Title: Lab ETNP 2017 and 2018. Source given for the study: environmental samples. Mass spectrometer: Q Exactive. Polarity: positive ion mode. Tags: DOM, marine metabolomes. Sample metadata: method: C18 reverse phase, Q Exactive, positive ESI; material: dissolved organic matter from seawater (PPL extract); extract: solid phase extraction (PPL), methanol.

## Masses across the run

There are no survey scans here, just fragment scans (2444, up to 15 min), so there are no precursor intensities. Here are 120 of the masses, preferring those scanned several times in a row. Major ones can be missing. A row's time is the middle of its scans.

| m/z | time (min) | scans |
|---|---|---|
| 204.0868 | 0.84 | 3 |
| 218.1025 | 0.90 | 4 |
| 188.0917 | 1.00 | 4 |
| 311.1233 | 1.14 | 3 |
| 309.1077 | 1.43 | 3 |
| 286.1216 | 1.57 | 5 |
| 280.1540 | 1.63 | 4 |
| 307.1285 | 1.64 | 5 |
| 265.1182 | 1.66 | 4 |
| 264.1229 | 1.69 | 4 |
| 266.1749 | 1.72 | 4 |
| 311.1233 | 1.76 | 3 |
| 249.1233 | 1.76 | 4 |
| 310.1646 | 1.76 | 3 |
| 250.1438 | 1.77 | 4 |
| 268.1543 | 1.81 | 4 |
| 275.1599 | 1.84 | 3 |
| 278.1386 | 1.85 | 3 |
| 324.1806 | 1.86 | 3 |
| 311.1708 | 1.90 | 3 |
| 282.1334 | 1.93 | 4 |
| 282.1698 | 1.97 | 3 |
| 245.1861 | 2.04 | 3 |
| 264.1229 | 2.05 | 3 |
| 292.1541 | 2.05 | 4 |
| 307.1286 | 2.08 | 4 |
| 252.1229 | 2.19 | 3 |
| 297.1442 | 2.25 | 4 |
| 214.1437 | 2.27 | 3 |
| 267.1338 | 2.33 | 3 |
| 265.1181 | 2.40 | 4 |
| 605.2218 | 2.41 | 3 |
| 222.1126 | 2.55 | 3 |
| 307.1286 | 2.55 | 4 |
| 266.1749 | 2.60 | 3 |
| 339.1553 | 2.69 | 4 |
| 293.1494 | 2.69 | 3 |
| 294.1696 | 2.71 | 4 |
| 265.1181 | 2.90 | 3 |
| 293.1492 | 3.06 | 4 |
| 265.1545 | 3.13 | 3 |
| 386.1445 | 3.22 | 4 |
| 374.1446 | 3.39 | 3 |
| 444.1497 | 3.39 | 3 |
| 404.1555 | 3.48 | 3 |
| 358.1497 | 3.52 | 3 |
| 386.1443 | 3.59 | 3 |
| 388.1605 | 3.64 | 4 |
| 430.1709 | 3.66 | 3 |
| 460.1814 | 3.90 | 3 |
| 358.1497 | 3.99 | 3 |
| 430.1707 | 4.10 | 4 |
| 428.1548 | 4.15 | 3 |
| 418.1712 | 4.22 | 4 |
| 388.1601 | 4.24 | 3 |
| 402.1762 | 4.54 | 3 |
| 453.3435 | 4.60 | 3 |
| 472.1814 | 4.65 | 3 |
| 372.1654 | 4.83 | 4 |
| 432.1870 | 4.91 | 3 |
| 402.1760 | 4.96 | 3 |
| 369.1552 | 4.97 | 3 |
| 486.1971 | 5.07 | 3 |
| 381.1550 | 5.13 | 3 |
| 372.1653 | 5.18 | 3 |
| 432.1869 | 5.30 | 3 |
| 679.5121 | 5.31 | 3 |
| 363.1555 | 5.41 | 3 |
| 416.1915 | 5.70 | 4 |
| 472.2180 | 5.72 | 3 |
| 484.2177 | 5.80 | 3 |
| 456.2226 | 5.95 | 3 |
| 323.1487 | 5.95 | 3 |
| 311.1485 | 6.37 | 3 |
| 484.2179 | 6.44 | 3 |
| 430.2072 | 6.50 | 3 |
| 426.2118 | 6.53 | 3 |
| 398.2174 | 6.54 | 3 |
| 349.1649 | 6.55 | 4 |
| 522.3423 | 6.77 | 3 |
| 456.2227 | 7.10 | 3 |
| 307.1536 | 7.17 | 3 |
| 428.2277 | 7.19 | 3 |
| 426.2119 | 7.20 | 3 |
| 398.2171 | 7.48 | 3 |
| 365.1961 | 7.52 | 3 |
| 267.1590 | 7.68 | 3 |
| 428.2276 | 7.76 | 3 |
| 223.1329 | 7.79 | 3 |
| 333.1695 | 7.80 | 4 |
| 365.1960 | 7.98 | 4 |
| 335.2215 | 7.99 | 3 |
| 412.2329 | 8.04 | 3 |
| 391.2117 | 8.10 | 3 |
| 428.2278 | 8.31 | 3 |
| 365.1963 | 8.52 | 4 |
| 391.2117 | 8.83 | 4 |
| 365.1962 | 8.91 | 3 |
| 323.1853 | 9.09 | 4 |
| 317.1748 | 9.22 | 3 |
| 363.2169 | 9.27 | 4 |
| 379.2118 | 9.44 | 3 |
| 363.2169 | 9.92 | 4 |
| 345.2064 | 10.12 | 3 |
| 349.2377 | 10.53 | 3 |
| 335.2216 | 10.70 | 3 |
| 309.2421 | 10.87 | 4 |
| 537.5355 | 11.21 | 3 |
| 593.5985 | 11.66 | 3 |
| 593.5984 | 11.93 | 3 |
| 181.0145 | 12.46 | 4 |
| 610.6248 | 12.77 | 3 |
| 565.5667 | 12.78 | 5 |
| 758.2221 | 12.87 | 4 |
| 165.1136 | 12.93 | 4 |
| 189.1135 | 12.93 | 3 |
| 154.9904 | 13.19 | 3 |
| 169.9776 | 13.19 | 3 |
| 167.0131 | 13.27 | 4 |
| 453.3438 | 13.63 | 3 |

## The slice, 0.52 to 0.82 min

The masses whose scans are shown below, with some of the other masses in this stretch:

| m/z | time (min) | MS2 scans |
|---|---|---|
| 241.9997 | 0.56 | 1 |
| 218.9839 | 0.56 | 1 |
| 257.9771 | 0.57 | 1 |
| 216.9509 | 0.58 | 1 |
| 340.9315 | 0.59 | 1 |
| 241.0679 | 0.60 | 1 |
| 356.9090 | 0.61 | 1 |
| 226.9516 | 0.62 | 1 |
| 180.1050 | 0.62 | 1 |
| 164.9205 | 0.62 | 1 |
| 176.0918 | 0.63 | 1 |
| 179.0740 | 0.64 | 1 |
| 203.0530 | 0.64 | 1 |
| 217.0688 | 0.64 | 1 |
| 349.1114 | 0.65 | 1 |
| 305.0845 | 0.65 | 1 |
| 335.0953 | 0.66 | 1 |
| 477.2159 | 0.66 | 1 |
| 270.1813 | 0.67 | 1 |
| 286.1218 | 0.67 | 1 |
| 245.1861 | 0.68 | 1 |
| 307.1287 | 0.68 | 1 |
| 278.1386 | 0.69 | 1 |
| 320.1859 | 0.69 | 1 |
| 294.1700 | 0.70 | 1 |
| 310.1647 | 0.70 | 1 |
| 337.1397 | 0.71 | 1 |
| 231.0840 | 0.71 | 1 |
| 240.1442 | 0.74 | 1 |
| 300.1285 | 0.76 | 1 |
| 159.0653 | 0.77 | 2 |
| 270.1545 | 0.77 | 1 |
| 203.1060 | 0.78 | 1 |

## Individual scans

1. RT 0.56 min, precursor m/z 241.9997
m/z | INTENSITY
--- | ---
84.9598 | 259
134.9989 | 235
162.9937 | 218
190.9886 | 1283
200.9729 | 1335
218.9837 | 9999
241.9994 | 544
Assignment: Reads as inorganic or metal-containing ion. Estimated probability 0.80.

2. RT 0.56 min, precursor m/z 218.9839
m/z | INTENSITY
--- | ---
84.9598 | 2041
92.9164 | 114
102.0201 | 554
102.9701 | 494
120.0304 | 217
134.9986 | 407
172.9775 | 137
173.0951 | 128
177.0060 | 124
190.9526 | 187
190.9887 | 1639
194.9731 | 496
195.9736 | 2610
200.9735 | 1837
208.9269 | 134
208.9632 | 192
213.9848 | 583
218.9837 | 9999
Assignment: Reads as inorganic or metal-containing ion. Estimated probability 0.80.

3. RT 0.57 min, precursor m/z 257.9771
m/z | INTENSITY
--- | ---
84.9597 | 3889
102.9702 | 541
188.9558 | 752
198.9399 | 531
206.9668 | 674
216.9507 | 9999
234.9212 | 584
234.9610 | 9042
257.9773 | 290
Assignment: Reads as inorganic or metal-containing ion. Estimated probability 0.80.

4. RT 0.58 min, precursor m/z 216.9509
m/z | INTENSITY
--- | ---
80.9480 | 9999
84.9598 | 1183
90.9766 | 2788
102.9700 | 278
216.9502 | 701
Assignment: Reads as inorganic or metal-containing ion. Estimated probability 0.80.

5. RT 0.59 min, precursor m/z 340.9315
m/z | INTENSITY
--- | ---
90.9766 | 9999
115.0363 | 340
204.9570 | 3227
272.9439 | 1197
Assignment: Reads as inorganic or metal-containing ion. Estimated probability 0.80.

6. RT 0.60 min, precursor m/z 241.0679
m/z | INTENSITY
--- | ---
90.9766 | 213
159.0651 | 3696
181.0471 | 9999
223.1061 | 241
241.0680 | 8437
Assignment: [M+Na]+ of C9H14O6; a weak lead is triacetin, CC(=O)OCC(COC(C)=O)OC(C)=O or something close to it. Estimated probability 0.64.
Possible structures for C9H14O6 [M+Na]+ (probability): 32% triacetin, CC(=O)OCC(COC(C)=O)OC(C)=O; 4% dimethyl 3-acetyloxypentanedioate, COC(=O)CC(CC(=O)OC)OC(C)=O; 64% none of these
Assigned peaks: m/z 159.0651 C7H11O4+ loss of C2H3NaO2; m/z 181.0471 C7H10NaO4+ loss of C2H4O2; m/z 241.0680 C9H14NaO6+ precursor

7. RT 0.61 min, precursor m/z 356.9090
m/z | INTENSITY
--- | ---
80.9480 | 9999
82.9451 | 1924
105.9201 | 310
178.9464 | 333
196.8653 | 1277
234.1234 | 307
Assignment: Reads as inorganic or metal-containing ion. Estimated probability 0.80.

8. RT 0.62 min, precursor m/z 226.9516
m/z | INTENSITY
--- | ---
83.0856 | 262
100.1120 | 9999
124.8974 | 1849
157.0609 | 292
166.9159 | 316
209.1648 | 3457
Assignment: Reads as salt cluster ion. This scan alone may not settle the call. Estimated probability 0.78.

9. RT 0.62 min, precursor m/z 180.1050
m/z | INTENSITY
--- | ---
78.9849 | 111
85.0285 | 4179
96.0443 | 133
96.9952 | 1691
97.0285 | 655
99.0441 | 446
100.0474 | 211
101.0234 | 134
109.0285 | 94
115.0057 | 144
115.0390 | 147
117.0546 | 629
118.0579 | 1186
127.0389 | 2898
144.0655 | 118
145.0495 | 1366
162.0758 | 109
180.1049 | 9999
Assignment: No confident formula. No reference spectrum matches.

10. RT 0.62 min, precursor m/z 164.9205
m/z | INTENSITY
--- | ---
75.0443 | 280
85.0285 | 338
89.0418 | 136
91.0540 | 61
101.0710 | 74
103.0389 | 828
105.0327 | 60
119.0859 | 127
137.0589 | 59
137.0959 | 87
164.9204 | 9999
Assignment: No confident formula. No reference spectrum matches.

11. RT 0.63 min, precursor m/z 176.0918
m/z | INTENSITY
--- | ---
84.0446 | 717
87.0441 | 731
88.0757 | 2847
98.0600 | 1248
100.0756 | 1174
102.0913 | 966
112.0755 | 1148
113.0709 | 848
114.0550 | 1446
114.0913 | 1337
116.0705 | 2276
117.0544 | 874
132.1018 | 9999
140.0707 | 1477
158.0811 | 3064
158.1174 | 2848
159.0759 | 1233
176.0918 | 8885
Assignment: Ion C7H14NO4+, likely [M+H]+ of C7H13NO4; structure open. Estimated probability 0.74.
Assigned peaks: m/z 84.0446 C4H6NO+ loss of C3H8O3; m/z 87.0441 C4H7O2+ loss of C3H7NO2; m/z 88.0757 C4H10NO+ loss of C3H4O3; m/z 98.0600 C5H8NO+ loss of C2H6O3; m/z 100.0756 C5H10NO+ loss of C2H4O3; m/z 102.0913 C5H12NO+ loss of C2H2O3; m/z 112.0755 C6H10NO+ loss of CH2O2 + H2O; m/z 114.0550 C5H8NO2+ loss of C2H6O2; m/z 114.0913 C6H12NO+ loss of CH2O3; m/z 116.0705 C5H10NO2+ loss of C2H4O2; m/z 117.0544 C5H9O3+ loss of C2H5NO; m/z 132.1018 C6H14NO2+ loss of CO2; m/z 140.0707 C7H10NO2+ loss of 2 H2O; m/z 158.0811 C7H12NO3+ loss of H2O; m/z 176.0918 C7H14NO4+ precursor

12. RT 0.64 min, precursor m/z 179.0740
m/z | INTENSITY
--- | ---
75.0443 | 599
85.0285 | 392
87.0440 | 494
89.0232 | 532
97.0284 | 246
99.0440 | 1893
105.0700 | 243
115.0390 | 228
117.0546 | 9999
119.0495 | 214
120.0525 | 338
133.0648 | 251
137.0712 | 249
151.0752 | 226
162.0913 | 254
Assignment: Ion C7H15O3S+, likely [M]+ of C7H15O3S; structure open. Estimated probability 0.85.
Possible structures for C7H15O3S [M]+ (probability): 41% (4-carboxy-3-hydroxybutyl)-dimethylsulfanium, C[S+](C)CCC(O)CC(=O)O; 3% COC(=O)C(O)CC[S+](C)C (in silico); 56% none of these
Assigned peaks: m/z 75.0443 C3H7O2+ loss of C4H8OS; m/z 87.0440 C4H7O2+ loss of C3H8OS; m/z 89.0232 C3H5O3+ loss of C4H10S; m/z 99.0440 C5H7O2+; m/z 117.0546 C5H9O3+ loss of C2H6S

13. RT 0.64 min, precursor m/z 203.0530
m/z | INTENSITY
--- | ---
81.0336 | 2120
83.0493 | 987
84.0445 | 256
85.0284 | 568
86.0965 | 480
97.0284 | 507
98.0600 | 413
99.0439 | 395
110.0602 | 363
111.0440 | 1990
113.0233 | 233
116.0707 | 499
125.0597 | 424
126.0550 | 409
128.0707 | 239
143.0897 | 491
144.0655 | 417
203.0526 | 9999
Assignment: By mass alone: 126.0550 C6H8NO2+, 125.0597 C7H9O2+, 111.0440 C6H7O2+, 110.0602 C6H8NO+, 99.0439 C5H7O2+, 98.0600 C5H8NO+, 85.0284 C4H5O2+, 84.0445 C4H6NO+. No confident formula. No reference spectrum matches.

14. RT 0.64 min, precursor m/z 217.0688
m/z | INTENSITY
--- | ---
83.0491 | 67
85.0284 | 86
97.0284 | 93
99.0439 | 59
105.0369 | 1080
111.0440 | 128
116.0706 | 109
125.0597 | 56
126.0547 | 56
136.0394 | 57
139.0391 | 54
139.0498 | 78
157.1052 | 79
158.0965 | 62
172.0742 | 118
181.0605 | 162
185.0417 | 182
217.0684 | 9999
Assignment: Tentative composition C7H14NaO6+. Another ion of the same compound would help confirm this.

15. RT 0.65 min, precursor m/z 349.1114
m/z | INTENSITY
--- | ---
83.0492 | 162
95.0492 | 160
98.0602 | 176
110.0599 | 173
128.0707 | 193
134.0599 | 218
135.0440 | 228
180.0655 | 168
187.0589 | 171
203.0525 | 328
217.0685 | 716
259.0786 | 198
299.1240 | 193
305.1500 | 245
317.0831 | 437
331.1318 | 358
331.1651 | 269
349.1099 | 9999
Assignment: Tentative composition C12H22NaO10+. This scan alone may not settle the call.

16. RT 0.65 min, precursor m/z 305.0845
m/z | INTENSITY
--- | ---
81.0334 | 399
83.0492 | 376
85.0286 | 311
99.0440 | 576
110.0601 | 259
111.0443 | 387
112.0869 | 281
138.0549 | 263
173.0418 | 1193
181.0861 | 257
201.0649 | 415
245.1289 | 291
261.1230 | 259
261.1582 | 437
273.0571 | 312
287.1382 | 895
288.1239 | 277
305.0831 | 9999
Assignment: Tentative composition C10H18NaO9+.

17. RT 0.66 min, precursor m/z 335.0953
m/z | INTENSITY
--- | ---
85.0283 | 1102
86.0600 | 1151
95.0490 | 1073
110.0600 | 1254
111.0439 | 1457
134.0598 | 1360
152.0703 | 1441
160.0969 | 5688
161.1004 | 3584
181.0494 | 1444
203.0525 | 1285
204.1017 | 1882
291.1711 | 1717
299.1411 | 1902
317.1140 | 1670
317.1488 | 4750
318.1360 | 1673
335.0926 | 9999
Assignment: Mass differences fit C5H8O4 to 203.0525. By mass alone: 160.0969 C7H14NO3+, 152.0703 C8H10NO2+, 111.0439 C6H7O2+, 110.0600 C6H8NO+, 95.0490 C6H7O+, 86.0600 C4H8NO+, 85.0283 C4H5O2+. No confident formula. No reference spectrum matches.

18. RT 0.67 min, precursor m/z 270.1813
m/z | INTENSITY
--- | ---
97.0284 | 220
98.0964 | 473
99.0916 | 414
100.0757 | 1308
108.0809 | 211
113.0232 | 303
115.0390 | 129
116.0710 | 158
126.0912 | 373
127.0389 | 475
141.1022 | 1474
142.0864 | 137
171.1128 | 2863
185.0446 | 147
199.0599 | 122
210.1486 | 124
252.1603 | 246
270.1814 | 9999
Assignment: Tentative composition C13H24N3O3+. Estimated probability 0.64.
Assigned peaks: m/z 97.0284 C5H5O2+ loss of C8H19N3O; m/z 98.0964 C6H12N+ loss of C7H12N2O3; m/z 99.0916 C5H11N2+ loss of C8H13NO3; m/z 100.0757 C5H10NO+ loss of C8H14N2O2; m/z 108.0809 C7H10N+ loss of C6H14N2O3; m/z 113.0232 C5H5O3+ loss of C8H19N3; m/z 115.0390 C5H7O3+ loss of C8H17N3; m/z 116.0710 C5H10NO2+ loss of C8H14N2O; m/z 126.0912 C7H12NO+ loss of C6H12N2O2; m/z 127.0389 C6H7O3+ loss of C7H17N3; m/z 141.1022 C7H13N2O+ loss of C6H11NO2; m/z 142.0864 C7H12NO2+ loss of C6H12N2O; m/z 171.1128 C8H15N2O2+ loss of C5H9NO; m/z 210.1486 C12H20NO2+ loss of CH4N2O; m/z 270.1814 C13H24N3O3+ precursor

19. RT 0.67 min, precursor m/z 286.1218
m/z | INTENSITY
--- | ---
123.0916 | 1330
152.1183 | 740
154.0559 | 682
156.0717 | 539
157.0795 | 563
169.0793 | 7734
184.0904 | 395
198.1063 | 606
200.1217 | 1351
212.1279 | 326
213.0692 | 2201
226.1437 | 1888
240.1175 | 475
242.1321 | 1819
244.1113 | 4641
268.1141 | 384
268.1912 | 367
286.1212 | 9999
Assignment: Ion C12H20N3O3S+, likely [M+H]+ of C12H19N3O3S; structure open. Estimated probability 0.80.
Possible structures for C12H19N3O3S [M+H]+ (probability): 20% CSc1c(CC(C(=O)[O-])N(C)C(C)=O)[n+](C)cn1C (in silico); 80% none of these
Assigned peaks: m/z 123.0916 C7H11N2+ loss of C5H9NO3S; m/z 152.1183 C8H14N3+ loss of C4H6O3S; m/z 157.0795 C7H13N2S+ loss of C5H7NO3; m/z 169.0793 C8H13N2S+ loss of C4H7NO3; m/z 184.0904 C8H14N3S+ loss of C4H6O3; m/z 198.1063 C9H16N3S+ loss of C3H4O3; m/z 200.1217 C9H18N3S+ loss of C3H2O3; m/z 212.1279 C11H18NO3+ loss of CH2N2S; m/z 213.0692 C9H13N2O2S+ loss of C3H7NO; m/z 226.1437 C12H20NO3+ loss of N2S; m/z 240.1175 C11H18N3OS+ loss of CH2O2; m/z 242.1321 C11H20N3OS+ loss of CO2; m/z 244.1113 C10H18N3O2S+ loss of C2H2O; m/z 286.1212 C12H20N3O3S+ precursor

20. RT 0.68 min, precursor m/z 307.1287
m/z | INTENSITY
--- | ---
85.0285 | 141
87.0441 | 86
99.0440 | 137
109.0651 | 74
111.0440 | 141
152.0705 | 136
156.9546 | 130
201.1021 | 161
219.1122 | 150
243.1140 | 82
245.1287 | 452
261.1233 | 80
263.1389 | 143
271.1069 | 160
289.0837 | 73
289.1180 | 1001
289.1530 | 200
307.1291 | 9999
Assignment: Ion formula C15H19N2O5+; adduct and structure open. Estimated probability 1.00.
Assigned peaks: m/z 85.0285 C4H5O2+; m/z 87.0441 C4H7O2+; m/z 99.0440 C5H7O2+; m/z 109.0651 C7H9O+ loss of C8H10N2O4; m/z 111.0440 C6H7O2+ loss of C9H12N2O3; m/z 152.0705 C8H10NO2+ loss of C7H9NO3; m/z 201.1021 C12H13N2O+ loss of C3H6O4; m/z 219.1122 C12H15N2O2+ loss of C3H4O3; m/z 245.1287 C14H17N2O2+ loss of CH2O3; m/z 261.1233 C14H17N2O3+ loss of CH2O2; m/z 263.1389 C14H19N2O3+ loss of CO2; m/z 271.1069 C15H15N2O3+ loss of 2 H2O; m/z 289.1180 C15H17N2O4+ loss of H2O; m/z 307.1291 C15H19N2O5+ precursor

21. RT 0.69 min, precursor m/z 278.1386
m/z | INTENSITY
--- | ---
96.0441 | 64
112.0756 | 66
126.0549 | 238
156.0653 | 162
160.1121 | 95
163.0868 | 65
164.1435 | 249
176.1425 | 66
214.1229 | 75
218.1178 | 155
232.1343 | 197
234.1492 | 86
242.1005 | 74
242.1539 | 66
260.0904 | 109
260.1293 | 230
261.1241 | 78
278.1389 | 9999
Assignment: Ion formula C15H20NO4+; adduct and structure open. Estimated probability 0.98.
Possible structures for C15H19NO4 [M+H]+ (probability): 17% Pinthunamide, CC(=CC(=O)CC12C(=O)OC3(C)CCC1CC32)C(N)=O; 83% none of these
Assigned peaks: m/z 96.0441 C5H6NO+ loss of C10H14O3; m/z 112.0756 C6H10NO+ loss of C9H10O3; m/z 126.0549 C6H8NO2+ loss of C9H12O2; m/z 156.0653 C7H10NO3+ loss of C8H10O; m/z 160.1121 C11H14N+ loss of C4H6O4; m/z 164.1435 C11H18N+ loss of C4H2O4; m/z 176.1425 C12H18N+ loss of C3H2O4; m/z 214.1229 C14H16NO+ loss of CH2O2 + H2O; m/z 218.1178 C13H16NO2+ loss of C2H4O2; m/z 234.1492 C14H20NO2+ loss of CO2; m/z 278.1389 C15H20NO4+ precursor

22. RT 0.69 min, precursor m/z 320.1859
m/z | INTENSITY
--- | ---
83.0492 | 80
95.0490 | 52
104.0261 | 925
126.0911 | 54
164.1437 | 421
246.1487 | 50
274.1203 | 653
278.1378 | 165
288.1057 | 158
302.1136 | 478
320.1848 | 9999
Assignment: Tentative composition C18H26NO4+. Estimated probability 0.51.
Possible structures for C18H25NO4 [M+H]+ (probability): 10% Asperumine, CC=C(C)C(=O)OCC1=CCN2CCC(OC(=O)C(C)=CC)C12; 90% none of these
Assigned peaks: m/z 83.0492 C5H7O+; m/z 95.0490 C6H7O+; m/z 104.0261 C7H4O+•; m/z 126.0911 C7H12NO+ loss of C11H14O3; m/z 164.1437 C11H18N+ loss of C7H8O4; m/z 246.1487 C15H20NO2+ loss of C3H6O2; m/z 274.1203 C16H18O4+•; m/z 278.1378 C15H20NO4+ loss of C3H6; m/z 320.1848 C18H26NO4+ precursor

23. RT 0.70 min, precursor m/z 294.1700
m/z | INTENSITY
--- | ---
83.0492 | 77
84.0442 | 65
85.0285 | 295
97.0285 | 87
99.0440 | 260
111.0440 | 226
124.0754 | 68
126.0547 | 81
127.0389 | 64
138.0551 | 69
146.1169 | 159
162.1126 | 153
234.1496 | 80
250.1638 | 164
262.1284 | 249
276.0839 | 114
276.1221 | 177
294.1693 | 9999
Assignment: Ion formula C16H24NO4+; adduct and structure open. Estimated probability 0.95.
Assigned peaks: m/z 83.0492 C5H7O+; m/z 84.0442 C4H6NO+; m/z 85.0285 C4H5O2+; m/z 97.0285 C5H5O2+ loss of C11H19NO2; m/z 99.0440 C5H7O2+ loss of C11H17NO2; m/z 111.0440 C6H7O2+ loss of C10H17NO2; m/z 124.0754 C7H10NO+ loss of C9H14O3; m/z 126.0547 C6H8NO2+ loss of C10H16O2; m/z 127.0389 C6H7O3+ loss of C10H17NO; m/z 138.0551 C7H8NO2+ loss of C9H16O2; m/z 146.1169 C7H16NO2+ loss of C9H8O2; m/z 162.1126 C7H16NO3+ loss of C9H8O; m/z 234.1496 C14H20NO2+ loss of C2H4O2; m/z 294.1693 C16H24NO4+ precursor

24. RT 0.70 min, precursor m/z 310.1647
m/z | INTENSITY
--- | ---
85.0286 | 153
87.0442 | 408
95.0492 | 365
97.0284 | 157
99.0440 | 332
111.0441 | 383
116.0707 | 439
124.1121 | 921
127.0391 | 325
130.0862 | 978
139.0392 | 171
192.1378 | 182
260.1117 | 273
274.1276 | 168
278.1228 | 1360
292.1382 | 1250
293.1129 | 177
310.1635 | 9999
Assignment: Tentative composition C16H24NO5+. Another ion of the same compound would help confirm this. Estimated probability 0.72.
Assigned peaks: m/z 85.0286 C4H5O2+; m/z 87.0442 C4H7O2+; m/z 95.0492 C6H7O+; m/z 97.0284 C5H5O2+; m/z 99.0440 C5H7O2+; m/z 111.0441 C6H7O2+ loss of C10H17NO3; m/z 116.0707 C5H10NO2+ loss of C11H14O3; m/z 124.1121 C8H14N+ loss of C8H10O5; m/z 127.0391 C6H7O3+ loss of C10H17NO2; m/z 130.0862 C6H12NO2+ loss of C10H12O3; m/z 139.0392 C7H7O3+ loss of C9H17NO2; m/z 192.1378 C12H18NO+ loss of C4H6O4; m/z 310.1635 C16H24NO5+ precursor

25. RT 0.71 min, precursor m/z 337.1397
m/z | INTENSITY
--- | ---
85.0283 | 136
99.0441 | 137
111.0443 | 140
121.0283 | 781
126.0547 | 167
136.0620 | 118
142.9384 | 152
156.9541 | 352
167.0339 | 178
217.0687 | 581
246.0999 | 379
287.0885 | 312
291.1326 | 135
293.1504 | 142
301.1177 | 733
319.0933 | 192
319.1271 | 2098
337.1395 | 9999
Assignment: Tentative composition C16H21N2O6+. The call may need more than this one scan.

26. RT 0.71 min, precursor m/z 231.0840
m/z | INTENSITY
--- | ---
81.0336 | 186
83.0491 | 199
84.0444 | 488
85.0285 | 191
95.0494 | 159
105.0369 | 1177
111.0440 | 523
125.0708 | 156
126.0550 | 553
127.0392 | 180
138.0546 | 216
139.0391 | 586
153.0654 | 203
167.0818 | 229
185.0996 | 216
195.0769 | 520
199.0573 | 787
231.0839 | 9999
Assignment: Tentative composition C8H16NaO6+. This scan alone may not settle the call.

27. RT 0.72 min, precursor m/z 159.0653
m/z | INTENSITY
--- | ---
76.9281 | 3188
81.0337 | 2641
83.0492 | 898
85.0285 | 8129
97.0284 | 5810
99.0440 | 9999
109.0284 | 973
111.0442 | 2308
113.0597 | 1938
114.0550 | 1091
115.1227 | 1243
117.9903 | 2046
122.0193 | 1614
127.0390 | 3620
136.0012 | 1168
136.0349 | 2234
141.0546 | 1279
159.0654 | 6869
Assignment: Ion formula C7H11O4+; adduct and structure open. Estimated probability 1.00.
Assigned peaks: m/z 81.0337 C5H5O+ loss of C2H6O3; m/z 83.0492 C5H7O+ loss of C2H4O3; m/z 85.0285 C4H5O2+ loss of C3H6O2; m/z 97.0284 C5H5O2+ loss of C2H6O2; m/z 99.0440 C5H7O2+ loss of C2H4O2; m/z 109.0284 C6H5O2+; m/z 111.0442 C6H7O2+ loss of CH4O2; m/z 113.0597 C6H9O2+ loss of CH2O2; m/z 127.0390 C6H7O3+ loss of CH4O; m/z 141.0546 C7H9O3+ loss of H2O; m/z 159.0654 C7H11O4+ precursor

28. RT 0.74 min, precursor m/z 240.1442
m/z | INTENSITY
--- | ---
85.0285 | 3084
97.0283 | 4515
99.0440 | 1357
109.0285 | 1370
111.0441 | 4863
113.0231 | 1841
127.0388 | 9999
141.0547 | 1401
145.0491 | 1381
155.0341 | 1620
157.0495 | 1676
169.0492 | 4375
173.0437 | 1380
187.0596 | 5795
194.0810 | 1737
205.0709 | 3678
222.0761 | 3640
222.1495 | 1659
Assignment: Tentative composition C9H22NO6+. The call may need more than this one scan. Estimated probability 0.66.
Possible structures for C9H18O6 [M+NH4]+ (probability): 24% 2-(hydroxymethyl)-6-propan-2-yloxyoxane-3,4,5-triol, CC(C)OC1OC(CO)C(O)C(O)C1O; 14% 2-(hydroxymethyl)-6-propoxyoxane-3,4,5-triol, CCCOC1OC(CO)C(O)C(O)C1O; 62% none of these
Assigned peaks: m/z 85.0285 C4H5O2+; m/z 97.0283 C5H5O2+; m/z 99.0440 C5H7O2+; m/z 109.0285 C6H5O2+; m/z 111.0441 C6H7O2+; m/z 113.0231 C5H5O3+; m/z 127.0388 C6H7O3+; m/z 141.0547 C7H9O3+; m/z 145.0491 C6H9O4+

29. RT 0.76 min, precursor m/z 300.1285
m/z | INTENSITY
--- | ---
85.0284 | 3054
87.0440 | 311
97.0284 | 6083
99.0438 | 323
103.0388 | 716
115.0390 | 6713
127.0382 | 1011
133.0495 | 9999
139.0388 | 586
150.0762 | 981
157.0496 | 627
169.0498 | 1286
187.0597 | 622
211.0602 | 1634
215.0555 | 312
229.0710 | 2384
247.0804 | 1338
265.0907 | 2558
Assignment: Ion C10H22NO9+, likely [M+NH4]+ of C10H18O9; structure open. Estimated probability 0.91.
Assigned peaks: m/z 85.0284 C4H5O2+; m/z 97.0284 C5H5O2+; m/z 103.0388 C4H7O3+ loss of C6H15NO6; m/z 115.0390 C5H7O3+; m/z 127.0382 C6H7O3+; m/z 133.0495 C5H9O4+ loss of C5H13NO5; m/z 139.0388 C7H7O3+; m/z 150.0762 C5H12NO4+ loss of C5H10O5; m/z 157.0496 C7H9O4+; m/z 169.0498 C8H9O4+; m/z 187.0597 C8H11O5+; m/z 211.0602 C10H11O5+; m/z 229.0710 C10H13O6+; m/z 247.0804 C10H15O7+ loss of 2 H2O + NH3

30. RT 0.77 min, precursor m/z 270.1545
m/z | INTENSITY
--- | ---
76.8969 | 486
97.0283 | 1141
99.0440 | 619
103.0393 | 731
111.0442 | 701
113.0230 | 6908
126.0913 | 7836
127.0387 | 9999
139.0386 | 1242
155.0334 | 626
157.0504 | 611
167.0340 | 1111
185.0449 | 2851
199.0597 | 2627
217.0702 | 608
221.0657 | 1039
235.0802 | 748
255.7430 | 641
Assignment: Tentative composition C10H24NO7+. Another ion of the same compound would help confirm this. Estimated probability 0.53.
Assigned peaks: m/z 97.0283 C5H5O2+; m/z 99.0440 C5H7O2+; m/z 103.0393 C4H7O3+; m/z 111.0442 C6H7O2+; m/z 113.0230 C5H5O3+; m/z 126.0913 C7H12NO+; m/z 127.0387 C6H7O3+; m/z 139.0386 C7H7O3+; m/z 157.0504 C7H9O4+

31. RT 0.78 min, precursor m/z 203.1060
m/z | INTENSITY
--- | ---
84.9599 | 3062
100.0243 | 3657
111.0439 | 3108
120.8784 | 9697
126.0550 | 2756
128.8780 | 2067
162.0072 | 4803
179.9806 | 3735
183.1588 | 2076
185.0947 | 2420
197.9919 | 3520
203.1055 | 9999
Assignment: Mass differences fit H2O to 185.0947. By mass alone: 111.0439 C6H7O2+. No confident formula. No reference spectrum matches.

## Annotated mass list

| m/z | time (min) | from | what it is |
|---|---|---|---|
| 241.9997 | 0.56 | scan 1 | probably an inorganic or metal-containing ion |
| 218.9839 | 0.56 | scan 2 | probably an inorganic or metal-containing ion |
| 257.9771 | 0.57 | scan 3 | probably an inorganic or metal-containing ion |
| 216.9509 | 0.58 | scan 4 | probably an inorganic or metal-containing ion |
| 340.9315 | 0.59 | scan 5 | probably an inorganic or metal-containing ion |
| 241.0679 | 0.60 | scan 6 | tentatively triacetin or an isomer, C9H14O6 [M+Na]+ |
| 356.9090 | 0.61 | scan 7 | probably an inorganic or metal-containing ion |
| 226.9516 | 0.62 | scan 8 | probably a salt cluster ion |
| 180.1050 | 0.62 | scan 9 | unknown |
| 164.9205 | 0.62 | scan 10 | unknown |
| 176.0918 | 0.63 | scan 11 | probably C7H13NO4 [M+H]+ |
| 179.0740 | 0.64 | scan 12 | probably C7H15O3S [M]+ |
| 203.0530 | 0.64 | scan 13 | unknown |
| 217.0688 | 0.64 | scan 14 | tentatively C7H14NaO6+ |
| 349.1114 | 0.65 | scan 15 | tentatively C12H22NaO10+ |
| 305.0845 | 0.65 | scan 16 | tentatively C10H18NaO9+ |
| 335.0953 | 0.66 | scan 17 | unknown |
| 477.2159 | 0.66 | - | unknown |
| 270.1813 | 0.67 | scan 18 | tentatively C13H24N3O3+ |
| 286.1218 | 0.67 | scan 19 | probably C12H19N3O3S [M+H]+ |
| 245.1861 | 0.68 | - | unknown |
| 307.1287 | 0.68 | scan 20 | C15H19N2O5+ |
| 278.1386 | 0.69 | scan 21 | C15H20NO4+ |
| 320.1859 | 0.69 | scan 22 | tentatively C18H26NO4+ |
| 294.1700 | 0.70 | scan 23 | C16H24NO4+ |
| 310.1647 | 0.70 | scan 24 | tentatively C16H24NO5+ |
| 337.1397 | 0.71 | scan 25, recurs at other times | tentatively C16H21N2O6+ (perhaps background, or a peak's tail) |
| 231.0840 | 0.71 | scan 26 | tentatively C8H16NaO6+ |
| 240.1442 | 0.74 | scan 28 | tentatively C9H22NO6+ |
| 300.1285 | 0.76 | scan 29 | probably C10H18O9 [M+NH4]+ |
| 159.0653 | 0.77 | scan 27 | C7H11O4+ |
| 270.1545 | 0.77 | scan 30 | tentatively C10H24NO7+ |
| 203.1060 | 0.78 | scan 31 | unknown |